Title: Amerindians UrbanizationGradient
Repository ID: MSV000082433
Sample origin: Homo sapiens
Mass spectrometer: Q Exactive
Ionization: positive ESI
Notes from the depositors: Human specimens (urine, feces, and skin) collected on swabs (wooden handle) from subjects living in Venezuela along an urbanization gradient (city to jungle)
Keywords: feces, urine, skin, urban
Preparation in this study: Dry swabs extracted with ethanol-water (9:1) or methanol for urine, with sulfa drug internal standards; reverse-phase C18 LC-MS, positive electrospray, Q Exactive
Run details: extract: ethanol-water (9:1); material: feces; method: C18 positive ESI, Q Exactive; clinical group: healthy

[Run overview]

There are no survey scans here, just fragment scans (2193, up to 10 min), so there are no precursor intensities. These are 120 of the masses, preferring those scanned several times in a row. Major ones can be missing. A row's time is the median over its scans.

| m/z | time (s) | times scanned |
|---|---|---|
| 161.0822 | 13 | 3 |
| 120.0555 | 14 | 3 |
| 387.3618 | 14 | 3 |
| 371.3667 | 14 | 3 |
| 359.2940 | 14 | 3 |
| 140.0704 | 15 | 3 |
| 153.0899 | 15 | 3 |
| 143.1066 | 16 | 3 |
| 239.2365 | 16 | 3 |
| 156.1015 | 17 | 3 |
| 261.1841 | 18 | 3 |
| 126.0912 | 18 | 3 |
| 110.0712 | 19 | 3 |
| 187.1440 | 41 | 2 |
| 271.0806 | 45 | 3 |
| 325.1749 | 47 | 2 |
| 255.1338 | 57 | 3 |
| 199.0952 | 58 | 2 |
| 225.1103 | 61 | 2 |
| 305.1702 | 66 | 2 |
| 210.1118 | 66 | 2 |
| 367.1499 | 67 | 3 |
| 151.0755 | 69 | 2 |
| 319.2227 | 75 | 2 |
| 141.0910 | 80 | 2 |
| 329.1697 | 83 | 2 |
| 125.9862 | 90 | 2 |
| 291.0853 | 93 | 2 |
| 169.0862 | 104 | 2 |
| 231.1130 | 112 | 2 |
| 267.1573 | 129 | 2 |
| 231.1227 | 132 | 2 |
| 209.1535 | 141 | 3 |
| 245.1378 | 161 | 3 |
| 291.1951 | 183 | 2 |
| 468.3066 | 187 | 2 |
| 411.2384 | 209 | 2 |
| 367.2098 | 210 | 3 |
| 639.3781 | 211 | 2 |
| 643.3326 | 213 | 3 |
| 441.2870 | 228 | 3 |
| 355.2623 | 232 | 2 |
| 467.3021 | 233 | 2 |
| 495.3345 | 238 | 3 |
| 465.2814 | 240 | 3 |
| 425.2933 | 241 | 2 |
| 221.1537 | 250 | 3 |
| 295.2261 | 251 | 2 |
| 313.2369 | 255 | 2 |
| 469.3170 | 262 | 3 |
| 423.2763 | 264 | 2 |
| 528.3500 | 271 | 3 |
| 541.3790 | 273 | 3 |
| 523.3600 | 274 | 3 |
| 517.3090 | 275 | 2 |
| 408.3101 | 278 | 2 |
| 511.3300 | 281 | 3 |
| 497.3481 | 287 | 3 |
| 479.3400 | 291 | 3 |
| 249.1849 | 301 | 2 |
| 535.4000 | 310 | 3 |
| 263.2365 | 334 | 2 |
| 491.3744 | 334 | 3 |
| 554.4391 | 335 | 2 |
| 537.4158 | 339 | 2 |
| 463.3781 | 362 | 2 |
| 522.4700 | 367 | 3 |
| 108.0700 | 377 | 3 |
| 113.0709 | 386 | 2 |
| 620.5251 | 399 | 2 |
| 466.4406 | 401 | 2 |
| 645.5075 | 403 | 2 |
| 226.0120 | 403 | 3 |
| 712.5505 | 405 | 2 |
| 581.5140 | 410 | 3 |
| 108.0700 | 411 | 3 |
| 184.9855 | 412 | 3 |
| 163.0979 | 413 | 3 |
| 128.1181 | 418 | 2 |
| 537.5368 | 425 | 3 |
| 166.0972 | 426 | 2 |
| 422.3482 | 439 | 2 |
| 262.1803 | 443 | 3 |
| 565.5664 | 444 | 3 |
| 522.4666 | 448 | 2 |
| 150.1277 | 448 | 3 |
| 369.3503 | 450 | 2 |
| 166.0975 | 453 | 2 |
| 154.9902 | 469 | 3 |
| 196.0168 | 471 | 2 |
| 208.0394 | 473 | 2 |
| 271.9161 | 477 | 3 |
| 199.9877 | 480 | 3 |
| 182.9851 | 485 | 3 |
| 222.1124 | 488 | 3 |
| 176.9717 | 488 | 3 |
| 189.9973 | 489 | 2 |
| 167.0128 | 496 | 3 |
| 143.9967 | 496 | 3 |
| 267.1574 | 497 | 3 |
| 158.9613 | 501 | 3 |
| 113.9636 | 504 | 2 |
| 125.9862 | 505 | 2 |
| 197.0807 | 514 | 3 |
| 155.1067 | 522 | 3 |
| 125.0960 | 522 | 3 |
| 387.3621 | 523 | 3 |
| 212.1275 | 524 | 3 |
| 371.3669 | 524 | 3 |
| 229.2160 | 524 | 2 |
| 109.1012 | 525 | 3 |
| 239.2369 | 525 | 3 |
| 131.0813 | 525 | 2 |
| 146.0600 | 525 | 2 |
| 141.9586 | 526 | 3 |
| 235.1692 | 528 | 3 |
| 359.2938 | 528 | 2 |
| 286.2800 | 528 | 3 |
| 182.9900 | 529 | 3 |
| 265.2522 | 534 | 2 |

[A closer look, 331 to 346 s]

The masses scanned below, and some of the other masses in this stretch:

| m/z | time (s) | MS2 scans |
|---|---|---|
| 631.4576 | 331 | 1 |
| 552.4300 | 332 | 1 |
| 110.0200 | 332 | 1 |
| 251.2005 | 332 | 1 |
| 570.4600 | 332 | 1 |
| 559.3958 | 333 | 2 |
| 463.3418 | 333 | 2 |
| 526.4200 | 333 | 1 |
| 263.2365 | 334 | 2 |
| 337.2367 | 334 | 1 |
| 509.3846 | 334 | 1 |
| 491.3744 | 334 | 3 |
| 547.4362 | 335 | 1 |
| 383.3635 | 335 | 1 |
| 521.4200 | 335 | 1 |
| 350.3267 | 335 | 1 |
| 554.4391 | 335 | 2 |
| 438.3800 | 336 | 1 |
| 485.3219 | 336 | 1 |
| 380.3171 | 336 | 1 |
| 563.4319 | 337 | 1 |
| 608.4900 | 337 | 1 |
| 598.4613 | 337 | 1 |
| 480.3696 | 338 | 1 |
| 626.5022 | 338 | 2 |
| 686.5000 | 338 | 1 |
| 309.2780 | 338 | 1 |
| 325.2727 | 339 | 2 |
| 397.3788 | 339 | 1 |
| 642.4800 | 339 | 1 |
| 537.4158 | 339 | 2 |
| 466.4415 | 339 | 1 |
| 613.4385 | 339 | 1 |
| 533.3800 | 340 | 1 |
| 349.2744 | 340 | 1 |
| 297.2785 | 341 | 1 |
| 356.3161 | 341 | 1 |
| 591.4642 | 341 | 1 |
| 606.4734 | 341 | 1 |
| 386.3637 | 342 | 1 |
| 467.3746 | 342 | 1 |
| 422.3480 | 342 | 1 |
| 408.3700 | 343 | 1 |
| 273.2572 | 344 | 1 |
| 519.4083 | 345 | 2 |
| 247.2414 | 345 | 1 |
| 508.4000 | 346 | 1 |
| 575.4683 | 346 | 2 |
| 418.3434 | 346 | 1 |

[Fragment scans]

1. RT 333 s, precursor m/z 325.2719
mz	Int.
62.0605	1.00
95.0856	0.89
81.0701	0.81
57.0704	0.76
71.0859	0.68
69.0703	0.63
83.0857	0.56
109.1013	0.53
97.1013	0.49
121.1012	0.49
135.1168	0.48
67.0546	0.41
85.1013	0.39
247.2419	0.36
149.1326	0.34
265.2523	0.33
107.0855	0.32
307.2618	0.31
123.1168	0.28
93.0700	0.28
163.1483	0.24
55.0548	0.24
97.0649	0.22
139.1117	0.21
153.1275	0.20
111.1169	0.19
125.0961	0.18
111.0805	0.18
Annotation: The ion is C20H37O3+. Confidence 0.91.
Peak formulas, by exact mass:
- 307.2618 C20H35O2+ (loss of H2O)
- 265.2523 C18H33O+ (loss of C2H4O2)
- 247.2419 C18H31+ (loss of C2H6O3)
- 163.1483 C12H19+ (loss of C8H18O3)
- 153.1275 C10H17O+ (loss of C10H20O2)
- 149.1326 C11H17+ (loss of C9H20O3)
- 139.1117 C9H15O+ (loss of C11H22O2)
- 125.0961 C8H13O+
- 123.1168 C9H15+
- 111.1169 C8H15+
- 111.0805 C7H11O+
- 109.1013 C8H13+
- 107.0855 C8H11+
- 97.1013 C7H13+
- 97.0649 C6H9O+
- 95.0856 C7H11+
- 93.0700 C7H9+
- 85.1013 C6H13+
- 83.0857 C6H11+
- 81.0701 C6H9+
- 71.0859 C5H11+
- 69.0703 C5H9+
- 67.0546 C5H7+
- 57.0704 C4H9+
- 55.0548 C4H7+

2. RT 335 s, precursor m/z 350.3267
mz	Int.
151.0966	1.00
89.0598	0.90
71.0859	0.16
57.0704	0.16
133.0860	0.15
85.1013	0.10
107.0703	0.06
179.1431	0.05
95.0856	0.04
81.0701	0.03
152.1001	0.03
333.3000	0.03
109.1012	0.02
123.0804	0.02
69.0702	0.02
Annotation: [M+NH4]+ of C19H40O4; a weak lead is 2-[2-(2-tridecoxyethoxy)ethoxy]ethanol, CCCCCCCCCCCCCOCCOCCOCCO or something close to it. Confidence 0.58.
Peak formulas, by exact mass:
- 179.1431 C12H19O+
- 151.0966 C6H15O4+ (loss of C13H29N)
- 107.0703 C4H11O3+
- 85.1013 C6H13+
- 71.0859 C5H11+
- 57.0704 C4H9+

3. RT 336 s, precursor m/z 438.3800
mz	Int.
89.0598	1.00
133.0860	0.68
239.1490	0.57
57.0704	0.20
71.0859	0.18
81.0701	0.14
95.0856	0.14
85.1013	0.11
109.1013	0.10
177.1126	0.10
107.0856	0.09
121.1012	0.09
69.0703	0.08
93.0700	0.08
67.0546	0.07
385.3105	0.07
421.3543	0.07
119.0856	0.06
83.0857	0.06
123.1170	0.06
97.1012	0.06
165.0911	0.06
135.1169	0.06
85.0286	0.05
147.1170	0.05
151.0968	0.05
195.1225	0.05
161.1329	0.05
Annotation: Ion formula probably C23H52NO6+. A better scan would help confirm this. Confidence 0.71.
Peak formulas, by exact mass:
- 421.3543 C23H49O6+ (loss of NH3)
- 239.1490 C10H23O6+ (loss of C13H29N)
- 195.1225 C8H19O5+
- 165.0911 C10H13O2+
- 161.1329 C12H17+
- 151.0968 C6H15O4+
- 147.1170 C11H15+
- 123.1170 C9H15+
- 119.0856 C9H11+
- 109.1013 C8H13+
- 107.0856 C8H11+
- 97.1012 C7H13+
- 95.0856 C7H11+
- 93.0700 C7H9+
- 85.1013 C6H13+
- 85.0286 C4H5O2+
- 83.0857 C6H11+
- 81.0701 C6H9+
- 71.0859 C5H11+
- 69.0703 C5H9+
- 67.0546 C5H7+
- 57.0704 C4H9+
Candidates for C23H48O6 [M+NH4]+, with the chance of each:
- 0.18 2-[2-[2-[2-(2-tridecoxyethoxy)ethoxy]ethoxy]ethoxy]ethanol, CCCCCCCCCCCCCOCCOCCOCCOCCOCCO
- 0.82 none of these

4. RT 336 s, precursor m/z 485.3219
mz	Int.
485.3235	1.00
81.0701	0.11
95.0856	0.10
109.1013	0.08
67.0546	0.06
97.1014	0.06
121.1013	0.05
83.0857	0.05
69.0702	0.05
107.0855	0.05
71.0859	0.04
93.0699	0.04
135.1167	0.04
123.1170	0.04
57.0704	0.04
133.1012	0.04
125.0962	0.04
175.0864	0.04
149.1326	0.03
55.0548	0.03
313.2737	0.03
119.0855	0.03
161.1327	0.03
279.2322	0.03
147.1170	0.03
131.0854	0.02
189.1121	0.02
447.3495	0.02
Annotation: Ion formula probably C30H45O5+. A better scan would help confirm this. Confidence 0.60.
Peak formulas, by exact mass:
- 485.3235 C30H45O5+ precursor
- 313.2737 C19H37O3+ (loss of C11H8O2)
- 279.2322 C18H31O2+
- 189.1121 C9H17O4+
- 161.1327 C12H17+
- 149.1326 C11H17+
- 147.1170 C11H15+
- 131.0854 C10H11+
- 125.0962 C8H13O+
- 123.1170 C9H15+
- 119.0855 C9H11+
- 109.1013 C8H13+
- 107.0855 C8H11+
- 97.1014 C7H13+
- 95.0856 C7H11+
- 93.0699 C7H9+
- 83.0857 C6H11+
- 81.0701 C6H9+
- 71.0859 C5H11+
- 69.0702 C5H9+
- 67.0546 C5H7+
- 57.0704 C4H9+
- 55.0548 C4H7+

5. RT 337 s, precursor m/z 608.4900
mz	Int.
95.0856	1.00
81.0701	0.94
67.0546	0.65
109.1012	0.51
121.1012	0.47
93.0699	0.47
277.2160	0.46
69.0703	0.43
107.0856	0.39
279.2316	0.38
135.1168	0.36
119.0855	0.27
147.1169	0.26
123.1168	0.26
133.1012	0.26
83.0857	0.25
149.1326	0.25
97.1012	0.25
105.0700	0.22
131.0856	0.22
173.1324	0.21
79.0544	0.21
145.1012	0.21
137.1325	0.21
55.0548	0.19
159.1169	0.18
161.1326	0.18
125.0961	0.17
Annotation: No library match. Tentative formulas, best first: C36H66NO6+ 0.40. Fragments with one fitting formula: 173.1324 C13H17+, 161.1326 C12H17+, 159.1169 C12H15+, 149.1326 C11H17+, 147.1169 C11H15+, 145.1012 C11H13+, 137.1325 C10H17+, 131.0856 C10H11+, 123.1168 C9H15+, 119.0855 C9H11+, 109.1012 C8H13+, 107.0856 C8H11+, 105.0700 C8H9+, 97.1012 C7H13+, 95.0856 C7H11+, 93.0699 C7H9+, 83.0857 C6H11+, 81.0701 C6H9+, 79.0544 C6H7+, 69.0703 C5H9+, 67.0546 C5H7+, 55.0548 C4H7+.

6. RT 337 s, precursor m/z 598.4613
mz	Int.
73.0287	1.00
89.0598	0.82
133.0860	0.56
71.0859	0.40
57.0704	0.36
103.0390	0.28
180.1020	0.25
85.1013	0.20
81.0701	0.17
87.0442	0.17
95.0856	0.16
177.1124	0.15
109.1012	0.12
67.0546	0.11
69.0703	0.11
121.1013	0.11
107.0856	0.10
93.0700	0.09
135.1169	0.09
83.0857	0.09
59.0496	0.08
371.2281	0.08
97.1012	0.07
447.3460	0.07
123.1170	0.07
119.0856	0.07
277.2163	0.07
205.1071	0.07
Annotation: Ion formula probably C31H65O10+. What was isolated is the M+1 isotope of that ion. Confidence 0.54.

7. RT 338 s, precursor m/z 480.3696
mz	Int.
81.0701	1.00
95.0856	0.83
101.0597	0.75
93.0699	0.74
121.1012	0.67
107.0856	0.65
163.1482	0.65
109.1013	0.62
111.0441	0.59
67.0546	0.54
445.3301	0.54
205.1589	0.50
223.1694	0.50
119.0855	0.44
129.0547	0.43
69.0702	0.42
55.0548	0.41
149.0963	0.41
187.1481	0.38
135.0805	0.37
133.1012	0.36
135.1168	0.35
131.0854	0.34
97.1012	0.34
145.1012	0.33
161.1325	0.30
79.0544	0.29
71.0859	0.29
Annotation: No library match. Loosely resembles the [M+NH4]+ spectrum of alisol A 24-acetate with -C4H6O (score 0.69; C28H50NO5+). Tentative formulas, best first: C28H50NO5+ 0.79. Under C28H50NO5+: assigned ions: 445.3301 C28H45O4+, 223.1694 C14H23O2+, 205.1589 C14H21O+, 187.1481 C14H19+, 163.1482 C12H19+, 161.1325 C12H17+, 149.0963 C10H13O+, 145.1012 C11H13+, 135.0805 C9H11O+, 131.0854 C10H11+, 129.0547 C6H9O3+, 119.0855 C9H11+, 111.0441 C6H7O2+, 109.1013 C8H13+, 107.0856 C8H11+, 101.0597 C5H9O2+, 97.1012 C7H13+, 95.0856 C7H11+, 93.0699 C7H9+, 81.0701 C6H9+, 79.0544 C6H7+, 71.0859 C5H11+, 69.0702 C5H9+, 67.0546 C5H7+, 55.0548 C4H7+.

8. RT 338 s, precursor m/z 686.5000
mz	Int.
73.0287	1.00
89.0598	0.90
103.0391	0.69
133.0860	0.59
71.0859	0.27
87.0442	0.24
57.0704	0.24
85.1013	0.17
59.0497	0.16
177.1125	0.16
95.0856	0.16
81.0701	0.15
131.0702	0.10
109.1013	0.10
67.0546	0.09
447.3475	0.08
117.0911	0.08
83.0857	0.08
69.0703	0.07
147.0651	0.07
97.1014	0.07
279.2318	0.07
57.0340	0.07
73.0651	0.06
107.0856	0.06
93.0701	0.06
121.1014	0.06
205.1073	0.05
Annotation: Likely formula C34H68O12 ([M+NH4]+, ion C34H72NO12+). A better scan would help confirm this. Confidence 0.83.
Peak formulas, by exact mass:
- 279.2318 C18H31O2+
- 205.1073 C9H17O5+
- 177.1125 C8H17O4+
- 147.0651 C6H11O4+
- 131.0702 C6H11O3+
- 117.0911 C6H13O2+
- 109.1013 C8H13+
- 107.0856 C8H11+
- 103.0391 C4H7O3+
- 97.1014 C7H13+
- 95.0856 C7H11+
- 93.0701 C7H9+
- 89.0598 C4H9O2+
- 87.0442 C4H7O2+
- 85.1013 C6H13+
- 83.0857 C6H11+
- 81.0701 C6H9+
- 73.0651 C4H9O+
- 73.0287 C3H5O2+
- 71.0859 C5H11+
- 69.0703 C5H9+
- 67.0546 C5H7+
- 59.0497 C3H7O+
- 57.0704 C4H9+
- 57.0340 C3H5O+
Candidates for C34H68O12 [M+NH4]+, with the chance of each:
- 0.14 CCCCCCCCCCCCCOCCOCCOCCOCCOCCOCCOCCOCCOCCOCCC(=O)O
- 0.10 CCCCCCCCCCCCCOCCOCCOCCOCCOCCOCCOCCOCCOCCOCCOC=O (in silico)
- 0.76 none of these

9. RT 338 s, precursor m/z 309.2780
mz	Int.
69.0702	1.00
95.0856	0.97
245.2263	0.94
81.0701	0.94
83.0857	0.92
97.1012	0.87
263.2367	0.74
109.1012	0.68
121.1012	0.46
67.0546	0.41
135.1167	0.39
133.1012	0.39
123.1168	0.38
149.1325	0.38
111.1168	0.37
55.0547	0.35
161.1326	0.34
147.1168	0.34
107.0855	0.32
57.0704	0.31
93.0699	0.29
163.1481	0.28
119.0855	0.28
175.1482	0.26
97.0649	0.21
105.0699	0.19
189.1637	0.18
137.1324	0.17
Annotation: Likely formula C20H36O2 ([M+H]+, ion C20H37O2+). Confidence 0.70.
Peak formulas, by exact mass:
- 263.2367 C18H31O+ (loss of C2H6O)
- 245.2263 C18H29+
- 163.1481 C12H19+ (loss of C8H18O2)
- 161.1326 C12H17+
- 149.1325 C11H17+ (loss of C9H20O2)
- 147.1168 C11H15+
- 137.1324 C10H17+ (loss of C10H20O2)
- 123.1168 C9H15+ (loss of C11H22O2)
- 119.0855 C9H11+
- 111.1168 C8H15+ (loss of C12H22O2)
- 109.1012 C8H13+
- 107.0855 C8H11+
- 105.0699 C8H9+
- 97.1012 C7H13+
- 97.0649 C6H9O+
- 95.0856 C7H11+
- 93.0699 C7H9+
- 83.0857 C6H11+
- 81.0701 C6H9+
- 69.0702 C5H9+
- 67.0546 C5H7+
- 57.0704 C4H9+
- 55.0547 C4H7+

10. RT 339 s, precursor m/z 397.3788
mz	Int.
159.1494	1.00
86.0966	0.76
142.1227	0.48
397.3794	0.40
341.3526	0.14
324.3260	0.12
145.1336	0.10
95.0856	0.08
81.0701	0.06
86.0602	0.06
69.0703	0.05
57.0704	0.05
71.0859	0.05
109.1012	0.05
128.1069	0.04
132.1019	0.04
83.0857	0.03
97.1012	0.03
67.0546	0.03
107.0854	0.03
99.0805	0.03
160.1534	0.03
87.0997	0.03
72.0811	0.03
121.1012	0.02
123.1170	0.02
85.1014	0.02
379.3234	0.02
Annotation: Likely formula C24H48N2O2 ([M+H]+, ion C24H49N2O2+). Confidence 0.96.
Peak formulas, by exact mass:
- 397.3794 C24H49N2O2+ precursor
- 341.3526 C21H45N2O+ (loss of C3H4O)
- 324.3260 C21H42NO+ (loss of C3H7NO)
- 159.1494 C8H19N2O+
- 145.1336 C7H17N2O+
- 142.1227 C8H16NO+
- 109.1012 C8H13+
- 95.0856 C7H11+
- 86.0966 C5H12N+
- 86.0602 C4H8NO+
- 81.0701 C6H9+
- 71.0859 C5H11+
- 69.0703 C5H9+
- 57.0704 C4H9+
Candidates for C24H48N2O2 [M+H]+, with the chance of each:
- 0.13 CCCCCCCCCCCCCCCC(=O)NCCCCCNC(=O)CC (in silico)
- 0.87 none of these

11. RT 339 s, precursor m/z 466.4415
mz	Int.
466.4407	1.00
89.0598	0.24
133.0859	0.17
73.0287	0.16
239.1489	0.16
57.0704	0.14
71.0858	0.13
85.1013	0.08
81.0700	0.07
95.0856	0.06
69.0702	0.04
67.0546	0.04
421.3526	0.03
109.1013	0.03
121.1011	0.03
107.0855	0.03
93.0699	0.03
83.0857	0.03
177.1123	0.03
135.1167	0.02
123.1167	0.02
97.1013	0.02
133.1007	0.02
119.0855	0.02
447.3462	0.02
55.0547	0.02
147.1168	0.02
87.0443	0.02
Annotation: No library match. No formula scored well. Fragments with one fitting formula: 147.1168 C11H15+, 123.1167 C9H15+, 119.0855 C9H11+, 109.1013 C8H13+, 107.0855 C8H11+, 97.1013 C7H13+, 95.0856 C7H11+, 93.0699 C7H9+, 89.0598 C4H9O2+, 87.0443 C4H7O2+, 85.1013 C6H13+, 83.0857 C6H11+, 81.0700 C6H9+, 73.0287 C3H5O2+, 71.0858 C5H11+, 69.0702 C5H9+, 67.0546 C5H7+, 57.0704 C4H9+, 55.0547 C4H7+. Often a marker: 89.0598 (polyethylene glycol unit); isomers are possible.

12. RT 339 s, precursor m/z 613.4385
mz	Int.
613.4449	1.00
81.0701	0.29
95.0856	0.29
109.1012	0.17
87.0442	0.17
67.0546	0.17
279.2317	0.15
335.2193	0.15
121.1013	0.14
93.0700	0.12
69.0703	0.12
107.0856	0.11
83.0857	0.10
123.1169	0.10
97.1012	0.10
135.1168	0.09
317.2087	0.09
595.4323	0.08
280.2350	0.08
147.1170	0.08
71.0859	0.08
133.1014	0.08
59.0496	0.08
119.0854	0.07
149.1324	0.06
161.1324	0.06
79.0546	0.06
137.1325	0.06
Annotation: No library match. No formula scored well. Fragments with one fitting formula: 161.1324 C12H17+, 149.1324 C11H17+, 147.1170 C11H15+, 137.1325 C10H17+, 123.1169 C9H15+, 119.0854 C9H11+, 109.1012 C8H13+, 107.0856 C8H11+, 97.1012 C7H13+, 95.0856 C7H11+, 93.0700 C7H9+, 87.0442 C4H7O2+, 83.0857 C6H11+, 81.0701 C6H9+, 79.0546 C6H7+, 71.0859 C5H11+, 69.0703 C5H9+, 67.0546 C5H7+, 59.0496 C3H7O+.

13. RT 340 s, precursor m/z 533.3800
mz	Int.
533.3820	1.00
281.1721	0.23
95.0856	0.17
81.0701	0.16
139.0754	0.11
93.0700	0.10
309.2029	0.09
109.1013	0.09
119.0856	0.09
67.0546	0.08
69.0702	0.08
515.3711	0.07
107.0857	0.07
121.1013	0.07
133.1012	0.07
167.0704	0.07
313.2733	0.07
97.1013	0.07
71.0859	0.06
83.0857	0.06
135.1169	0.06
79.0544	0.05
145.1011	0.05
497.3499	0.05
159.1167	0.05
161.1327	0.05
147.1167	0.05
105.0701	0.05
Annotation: Ion formula probably C30H54NaO6+. Another ion of the same compound would help confirm this. Confidence 0.63.
Peak formulas, by exact mass:
- 533.3820 C30H54NaO6+ precursor
- 515.3711 C30H52NaO5+ (loss of H2O)
- 313.2733 C19H37O3+
- 309.2029 C16H30NaO4+
- 281.1721 C14H26NaO4+
- 167.0704 C9H11O3+
- 161.1327 C12H17+
- 159.1167 C12H15+
- 147.1167 C11H15+
- 145.1011 C11H13+
- 139.0754 C8H11O2+
- 119.0856 C9H11+
- 109.1013 C8H13+
- 107.0857 C8H11+
- 105.0701 C8H9+
- 97.1013 C7H13+
- 95.0856 C7H11+
- 93.0700 C7H9+
- 83.0857 C6H11+
- 81.0701 C6H9+
- 79.0544 C6H7+
- 71.0859 C5H11+
- 69.0702 C5H9+
- 67.0546 C5H7+

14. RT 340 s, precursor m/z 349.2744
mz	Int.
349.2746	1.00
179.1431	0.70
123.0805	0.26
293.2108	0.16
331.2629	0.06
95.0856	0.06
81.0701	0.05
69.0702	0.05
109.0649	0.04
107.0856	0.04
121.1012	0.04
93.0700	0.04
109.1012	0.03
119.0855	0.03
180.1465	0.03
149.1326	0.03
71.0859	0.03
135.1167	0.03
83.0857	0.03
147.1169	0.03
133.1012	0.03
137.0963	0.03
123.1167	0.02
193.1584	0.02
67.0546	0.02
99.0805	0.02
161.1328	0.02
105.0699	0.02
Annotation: [M+H]+ of C22H36O3; a weak lead is 12,15-Epoxy-13,14-dimethyleicosa-10,12,14-trienoic acid, CCCCCc1oc(C=CCCCCCCCCC(=O)O)c(C)c1C or something close to it. Confidence 0.53.
Peak formulas, by exact mass:
- 349.2746 C22H37O3+ precursor
- 331.2629 C22H35O2+ (loss of H2O)
- 293.2108 C18H29O3+ (loss of C4H8)
- 179.1431 C12H19O+ (loss of C10H18O2)
- 149.1326 C11H17+
- 123.0805 C8H11O+
- 119.0855 C9H11+
- 109.1012 C8H13+
- 109.0649 C7H9O+
- 107.0856 C8H11+
- 95.0856 C7H11+
- 93.0700 C7H9+
- 81.0701 C6H9+
- 71.0859 C5H11+
- 69.0702 C5H9+

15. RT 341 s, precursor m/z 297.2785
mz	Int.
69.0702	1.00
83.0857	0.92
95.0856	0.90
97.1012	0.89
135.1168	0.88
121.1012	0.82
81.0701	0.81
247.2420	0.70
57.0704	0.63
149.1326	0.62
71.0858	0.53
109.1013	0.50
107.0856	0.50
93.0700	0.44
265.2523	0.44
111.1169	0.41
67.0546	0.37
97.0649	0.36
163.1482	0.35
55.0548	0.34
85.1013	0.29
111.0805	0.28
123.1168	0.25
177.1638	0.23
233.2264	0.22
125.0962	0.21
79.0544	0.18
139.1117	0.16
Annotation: A weak lead: FA 18:1 methyl ester, C19H36O2, [M+H]+. Confidence 0.65.
Peak formulas, by exact mass:
- 265.2523 C18H33O+ (loss of CH4O)
- 247.2420 C18H31+
- 233.2264 C17H29+
- 163.1482 C12H19+
- 149.1326 C11H17+
- 139.1117 C9H15O+ (loss of C10H22O)
- 125.0962 C8H13O+ (loss of C11H24O)
- 123.1168 C9H15+ (loss of C10H22O2)
- 111.1169 C8H15+ (loss of C11H22O2)
- 111.0805 C7H11O+ (loss of C12H26O)
- 109.1013 C8H13+ (loss of C11H24O2)
- 107.0856 C8H11+
- 97.1012 C7H13+
- 97.0649 C6H9O+
- 95.0856 C7H11+
- 93.0700 C7H9+
- 85.1013 C6H13+
- 83.0857 C6H11+
- 81.0701 C6H9+
- 79.0544 C6H7+
- 71.0858 C5H11+
- 69.0702 C5H9+
- 67.0546 C5H7+
- 57.0704 C4H9+
- 55.0548 C4H7+

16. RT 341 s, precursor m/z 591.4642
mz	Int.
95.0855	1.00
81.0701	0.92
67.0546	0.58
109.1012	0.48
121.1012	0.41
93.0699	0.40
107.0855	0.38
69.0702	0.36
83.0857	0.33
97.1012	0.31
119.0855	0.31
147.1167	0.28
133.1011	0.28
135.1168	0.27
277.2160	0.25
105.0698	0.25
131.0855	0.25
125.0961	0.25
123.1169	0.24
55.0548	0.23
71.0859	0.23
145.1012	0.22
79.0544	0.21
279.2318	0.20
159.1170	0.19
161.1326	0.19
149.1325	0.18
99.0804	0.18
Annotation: Level 3: related to the [M+H]+ ion of a known compound, CC(=O)OC(C)(C)C1CCC(C)(C2CCC3(C)C2CCC2C4(C)CCC(O)C(C)(C)C4CCC23C)O1, with +C4H8O2 (+88.0524 Da). Ion C36H63O6+, neutral C36H62O6. The scaffold is a hypothesis.
Peak formulas, by exact mass:
- 279.2318 C18H31O2+
- 277.2160 C18H29O2+
- 161.1326 C12H17+
- 159.1170 C12H15+
- 149.1325 C11H17+
- 147.1167 C11H15+
- 145.1012 C11H13+
- 123.1169 C9H15+
- 119.0855 C9H11+
- 109.1012 C8H13+
- 107.0855 C8H11+
- 105.0698 C8H9+
- 99.0804 C6H11O+
- 97.1012 C7H13+
- 95.0855 C7H11+
- 93.0699 C7H9+
- 83.0857 C6H11+
- 81.0701 C6H9+
- 69.0702 C5H9+
- 67.0546 C5H7+
- 55.0548 C4H7+

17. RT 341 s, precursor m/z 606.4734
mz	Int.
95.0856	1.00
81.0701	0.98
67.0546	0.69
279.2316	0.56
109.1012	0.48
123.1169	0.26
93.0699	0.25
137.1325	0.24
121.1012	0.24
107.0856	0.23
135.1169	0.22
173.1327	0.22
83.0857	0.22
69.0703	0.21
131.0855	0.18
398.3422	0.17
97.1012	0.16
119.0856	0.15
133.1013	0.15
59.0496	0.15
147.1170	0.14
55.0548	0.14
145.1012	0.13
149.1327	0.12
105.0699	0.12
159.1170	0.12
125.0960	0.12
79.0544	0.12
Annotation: Formula C36H63NO6 ([M+H]+), rings plus double bonds: 6. No structure assigned.
Peak formulas, by exact mass:
- 398.3422 C27H44NO+
- 279.2316 C18H31O2+
- 173.1327 C13H17+
- 159.1170 C12H15+
- 149.1327 C11H17+
- 147.1170 C11H15+
- 145.1012 C11H13+
- 137.1325 C10H17+
- 131.0855 C10H11+
- 125.0960 C8H13O+
- 123.1169 C9H15+
- 119.0856 C9H11+
- 109.1012 C8H13+
- 107.0856 C8H11+
- 105.0699 C8H9+
- 97.1012 C7H13+
- 95.0856 C7H11+
- 93.0699 C7H9+
- 83.0857 C6H11+
- 81.0701 C6H9+
- 79.0544 C6H7+
- 69.0703 C5H9+
- 67.0546 C5H7+
- 59.0496 C3H7O+
- 55.0548 C4H7+

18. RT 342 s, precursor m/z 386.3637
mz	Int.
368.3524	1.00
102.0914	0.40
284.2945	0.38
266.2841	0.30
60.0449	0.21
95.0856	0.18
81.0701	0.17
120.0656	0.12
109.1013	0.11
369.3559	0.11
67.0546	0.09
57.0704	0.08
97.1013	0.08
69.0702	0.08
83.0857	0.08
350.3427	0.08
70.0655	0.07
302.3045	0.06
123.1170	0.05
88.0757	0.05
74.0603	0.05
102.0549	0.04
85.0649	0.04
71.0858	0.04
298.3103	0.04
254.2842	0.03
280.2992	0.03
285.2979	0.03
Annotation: Probably Cer 23:0;O2, C23H47NO3, as [M+H]+. Confidence 0.77.
Peak formulas, by exact mass:
- 368.3524 C23H46NO2+ (loss of H2O)
- 350.3427 C23H44NO+ (loss of 2 H2O)
- 302.3045 C18H40NO2+ (loss of C5H8O)
- 284.2945 C18H38NO+ (loss of C5H10O2)
- 266.2841 C18H36N+ (loss of C5H12O3)
- 123.1170 C9H15+
- 120.0656 C4H10NO3+
- 109.1013 C8H13+
- 102.0914 C5H12NO+
- 102.0549 C4H8NO2+
- 97.1013 C7H13+
- 95.0856 C7H11+
- 88.0757 C4H10NO+
- 85.0649 C5H9O+
- 83.0857 C6H11+
- 81.0701 C6H9+
- 74.0603 C3H8NO+
- 71.0858 C5H11+
- 70.0655 C4H8N+
- 69.0702 C5H9+
- 67.0546 C5H7+
- 60.0449 C2H6NO+
- 57.0704 C4H9+

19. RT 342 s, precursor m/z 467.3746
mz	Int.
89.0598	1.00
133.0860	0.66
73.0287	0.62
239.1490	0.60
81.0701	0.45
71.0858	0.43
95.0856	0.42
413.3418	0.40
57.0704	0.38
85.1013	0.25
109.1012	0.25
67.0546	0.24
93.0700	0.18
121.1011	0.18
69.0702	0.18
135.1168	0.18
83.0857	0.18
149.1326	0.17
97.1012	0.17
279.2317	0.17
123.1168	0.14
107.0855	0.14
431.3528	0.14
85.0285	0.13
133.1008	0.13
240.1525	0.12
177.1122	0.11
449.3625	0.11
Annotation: Ion formula probably C28H51O5+. A better scan would help confirm this. Confidence 0.90.
Peak formulas, by exact mass:
- 449.3625 C28H49O4+ (loss of H2O)
- 431.3528 C28H47O3+ (loss of 2 H2O)
- 413.3418 C28H45O2+ (loss of 3 H2O)
- 279.2317 C18H31O2+ (loss of C10H20O3)
- 149.1326 C11H17+
- 123.1168 C9H15+
- 109.1012 C8H13+
- 107.0855 C8H11+
- 97.1012 C7H13+
- 95.0856 C7H11+
- 93.0700 C7H9+
- 85.1013 C6H13+
- 85.0285 C4H5O2+
- 83.0857 C6H11+
- 81.0701 C6H9+
- 73.0287 C3H5O2+
- 71.0858 C5H11+
- 69.0702 C5H9+
- 67.0546 C5H7+
- 57.0704 C4H9+

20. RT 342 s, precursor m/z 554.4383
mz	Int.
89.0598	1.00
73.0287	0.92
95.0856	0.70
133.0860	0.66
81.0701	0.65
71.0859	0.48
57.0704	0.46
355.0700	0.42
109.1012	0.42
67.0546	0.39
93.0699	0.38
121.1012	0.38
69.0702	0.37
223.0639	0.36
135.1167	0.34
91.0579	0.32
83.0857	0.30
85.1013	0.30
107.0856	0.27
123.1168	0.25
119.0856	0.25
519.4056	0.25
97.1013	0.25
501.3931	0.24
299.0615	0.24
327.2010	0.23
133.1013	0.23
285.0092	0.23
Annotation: Ion formula probably C32H60NO6+. A better scan would help confirm this. Confidence 0.74.
Peak formulas, by exact mass:
- 519.4056 C32H55O5+ (loss of H2O + NH3)
- 501.3931 C32H53O4+ (loss of 2 H2O + NH3)
- 123.1168 C9H15+
- 119.0856 C9H11+
- 109.1012 C8H13+
- 107.0856 C8H11+
- 97.1013 C7H13+
- 95.0856 C7H11+
- 93.0699 C7H9+
- 85.1013 C6H13+
- 83.0857 C6H11+
- 81.0701 C6H9+
- 73.0287 C3H5O2+
- 71.0859 C5H11+
- 69.0702 C5H9+
- 67.0546 C5H7+
- 57.0704 C4H9+

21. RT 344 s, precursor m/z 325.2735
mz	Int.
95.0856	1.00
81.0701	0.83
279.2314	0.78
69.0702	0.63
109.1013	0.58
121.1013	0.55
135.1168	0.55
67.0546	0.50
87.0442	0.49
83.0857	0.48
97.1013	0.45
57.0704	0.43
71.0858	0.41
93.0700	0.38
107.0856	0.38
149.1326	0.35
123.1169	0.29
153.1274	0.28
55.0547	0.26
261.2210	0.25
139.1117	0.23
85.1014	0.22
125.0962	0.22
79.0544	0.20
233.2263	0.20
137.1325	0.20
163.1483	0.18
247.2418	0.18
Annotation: Likely formula C20H36O3 ([M+H]+, ion C20H37O3+). Confidence 0.94.
Peak formulas, by exact mass:
- 279.2314 C18H31O2+ (loss of C2H6O)
- 261.2210 C18H29O+
- 247.2418 C18H31+ (loss of C2H6O3)
- 233.2263 C17H29+ (loss of C3H8O3)
- 163.1483 C12H19+ (loss of C8H18O3)
- 153.1274 C10H17O+ (loss of C10H20O2)
- 149.1326 C11H17+ (loss of C9H20O3)
- 139.1117 C9H15O+ (loss of C11H22O2)
- 137.1325 C10H17+ (loss of C10H20O3)
- 125.0962 C8H13O+
- 123.1169 C9H15+
- 109.1013 C8H13+
- 107.0856 C8H11+
- 97.1013 C7H13+
- 95.0856 C7H11+
- 93.0700 C7H9+
- 87.0442 C4H7O2+
- 85.1014 C6H13+
- 83.0857 C6H11+
- 81.0701 C6H9+
- 79.0544 C6H7+
- 71.0858 C5H11+
- 69.0702 C5H9+
- 67.0546 C5H7+
- 57.0704 C4H9+
- 55.0547 C4H7+

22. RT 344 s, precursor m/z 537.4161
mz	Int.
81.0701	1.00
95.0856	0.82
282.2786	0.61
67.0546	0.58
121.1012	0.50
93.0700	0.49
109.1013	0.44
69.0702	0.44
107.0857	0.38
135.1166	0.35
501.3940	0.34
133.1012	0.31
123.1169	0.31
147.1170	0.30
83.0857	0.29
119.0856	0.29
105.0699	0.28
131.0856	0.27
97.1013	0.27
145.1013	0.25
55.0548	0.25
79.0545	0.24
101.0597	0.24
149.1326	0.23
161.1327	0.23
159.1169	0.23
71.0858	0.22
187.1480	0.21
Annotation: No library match. No formula scored well. Losses from the precursor: 2 H2O to 501.3940. Fragments with one fitting formula: 161.1327 C12H17+, 159.1169 C12H15+, 149.1326 C11H17+, 147.1170 C11H15+, 145.1013 C11H13+, 131.0856 C10H11+, 123.1169 C9H15+, 119.0856 C9H11+, 109.1013 C8H13+, 107.0857 C8H11+, 105.0699 C8H9+, 97.1013 C7H13+, 95.0856 C7H11+, 93.0700 C7H9+, 83.0857 C6H11+, 81.0701 C6H9+, 79.0545 C6H7+, 71.0858 C5H11+, 69.0702 C5H9+, 67.0546 C5H7+, 55.0548 C4H7+.

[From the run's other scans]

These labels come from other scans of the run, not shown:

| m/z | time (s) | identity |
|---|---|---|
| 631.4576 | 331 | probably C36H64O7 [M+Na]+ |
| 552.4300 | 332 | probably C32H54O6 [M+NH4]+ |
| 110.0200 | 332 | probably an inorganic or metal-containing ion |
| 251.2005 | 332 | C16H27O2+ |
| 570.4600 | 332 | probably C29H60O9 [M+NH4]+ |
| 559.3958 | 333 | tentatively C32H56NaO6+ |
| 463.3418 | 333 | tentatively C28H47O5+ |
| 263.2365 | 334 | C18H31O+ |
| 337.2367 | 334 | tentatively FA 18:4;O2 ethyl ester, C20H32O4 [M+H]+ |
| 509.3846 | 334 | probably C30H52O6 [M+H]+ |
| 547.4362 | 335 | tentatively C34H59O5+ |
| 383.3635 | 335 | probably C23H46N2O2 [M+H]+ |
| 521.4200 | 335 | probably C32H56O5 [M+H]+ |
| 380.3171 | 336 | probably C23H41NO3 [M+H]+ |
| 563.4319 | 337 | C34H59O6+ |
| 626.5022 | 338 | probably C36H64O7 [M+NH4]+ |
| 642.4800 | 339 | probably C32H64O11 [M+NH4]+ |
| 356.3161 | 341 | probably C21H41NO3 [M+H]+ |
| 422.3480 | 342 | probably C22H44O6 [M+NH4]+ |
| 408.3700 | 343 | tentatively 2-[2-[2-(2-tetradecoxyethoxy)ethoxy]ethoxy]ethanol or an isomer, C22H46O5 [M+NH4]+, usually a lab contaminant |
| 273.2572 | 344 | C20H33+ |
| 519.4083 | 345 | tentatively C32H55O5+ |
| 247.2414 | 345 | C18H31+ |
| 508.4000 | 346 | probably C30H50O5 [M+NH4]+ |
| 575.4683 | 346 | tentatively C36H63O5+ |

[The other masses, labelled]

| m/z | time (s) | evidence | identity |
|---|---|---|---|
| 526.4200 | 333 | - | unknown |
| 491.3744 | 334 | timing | probably [M+H-H2O]+ of the molecule that gives 509.3846 (C30H52O6) |
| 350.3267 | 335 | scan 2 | tentatively 2-[2-(2-tridecoxyethoxy)ethoxy]ethanol or an isomer, C19H40O4 [M+NH4]+, usually a lab contaminant |
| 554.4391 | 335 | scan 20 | tentatively C32H60NO6+ |
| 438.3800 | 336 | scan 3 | tentatively C23H52NO6+ |
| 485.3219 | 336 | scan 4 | tentatively C30H45O5+ |
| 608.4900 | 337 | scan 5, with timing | probably [M+NH4]+ of the molecule that gives 591.4642 (C36H62O6) |
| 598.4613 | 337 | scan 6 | perhaps an isotope peak of C31H65O10+ |
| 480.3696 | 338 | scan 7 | unknown |
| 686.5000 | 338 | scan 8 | probably C34H68O12 [M+NH4]+ |
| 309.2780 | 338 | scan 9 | probably C20H36O2 [M+H]+ |
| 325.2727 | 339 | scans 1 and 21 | probably C20H36O3 [M+H]+ |
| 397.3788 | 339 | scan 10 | probably C24H48N2O2 [M+H]+ |
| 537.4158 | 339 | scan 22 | unknown |
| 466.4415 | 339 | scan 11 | unknown |
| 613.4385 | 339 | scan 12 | unknown |
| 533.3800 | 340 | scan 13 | tentatively C30H54NaO6+ |
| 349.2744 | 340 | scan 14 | tentatively 12,15-Epoxy-13,14-dimethyleicosa-10,12,14-trienoic acid or an isomer, C22H36O3 [M+H]+ |
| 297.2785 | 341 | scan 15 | tentatively FA 18:1 methyl ester, C19H36O2 [M+H]+ |
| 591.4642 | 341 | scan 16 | probably C36H62O6 [M+H]+ |
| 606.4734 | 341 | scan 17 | probably C36H63NO6 [M+H]+ |
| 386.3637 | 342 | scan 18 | likely Cer 23:0;O2, C23H47NO3 [M+H]+ |
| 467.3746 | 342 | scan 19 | tentatively C28H51O5+ |
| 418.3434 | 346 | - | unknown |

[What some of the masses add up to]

- At 334 s, 2 masses probably come from one molecule, C30H52O6: 509.3846 [M+H]+ and 491.3744 [M+H-H2O]+.
- At 341 s, 2 masses probably come from one molecule, C36H62O6: 591.4642 [M+H]+ and 608.4900 [M+NH4]+.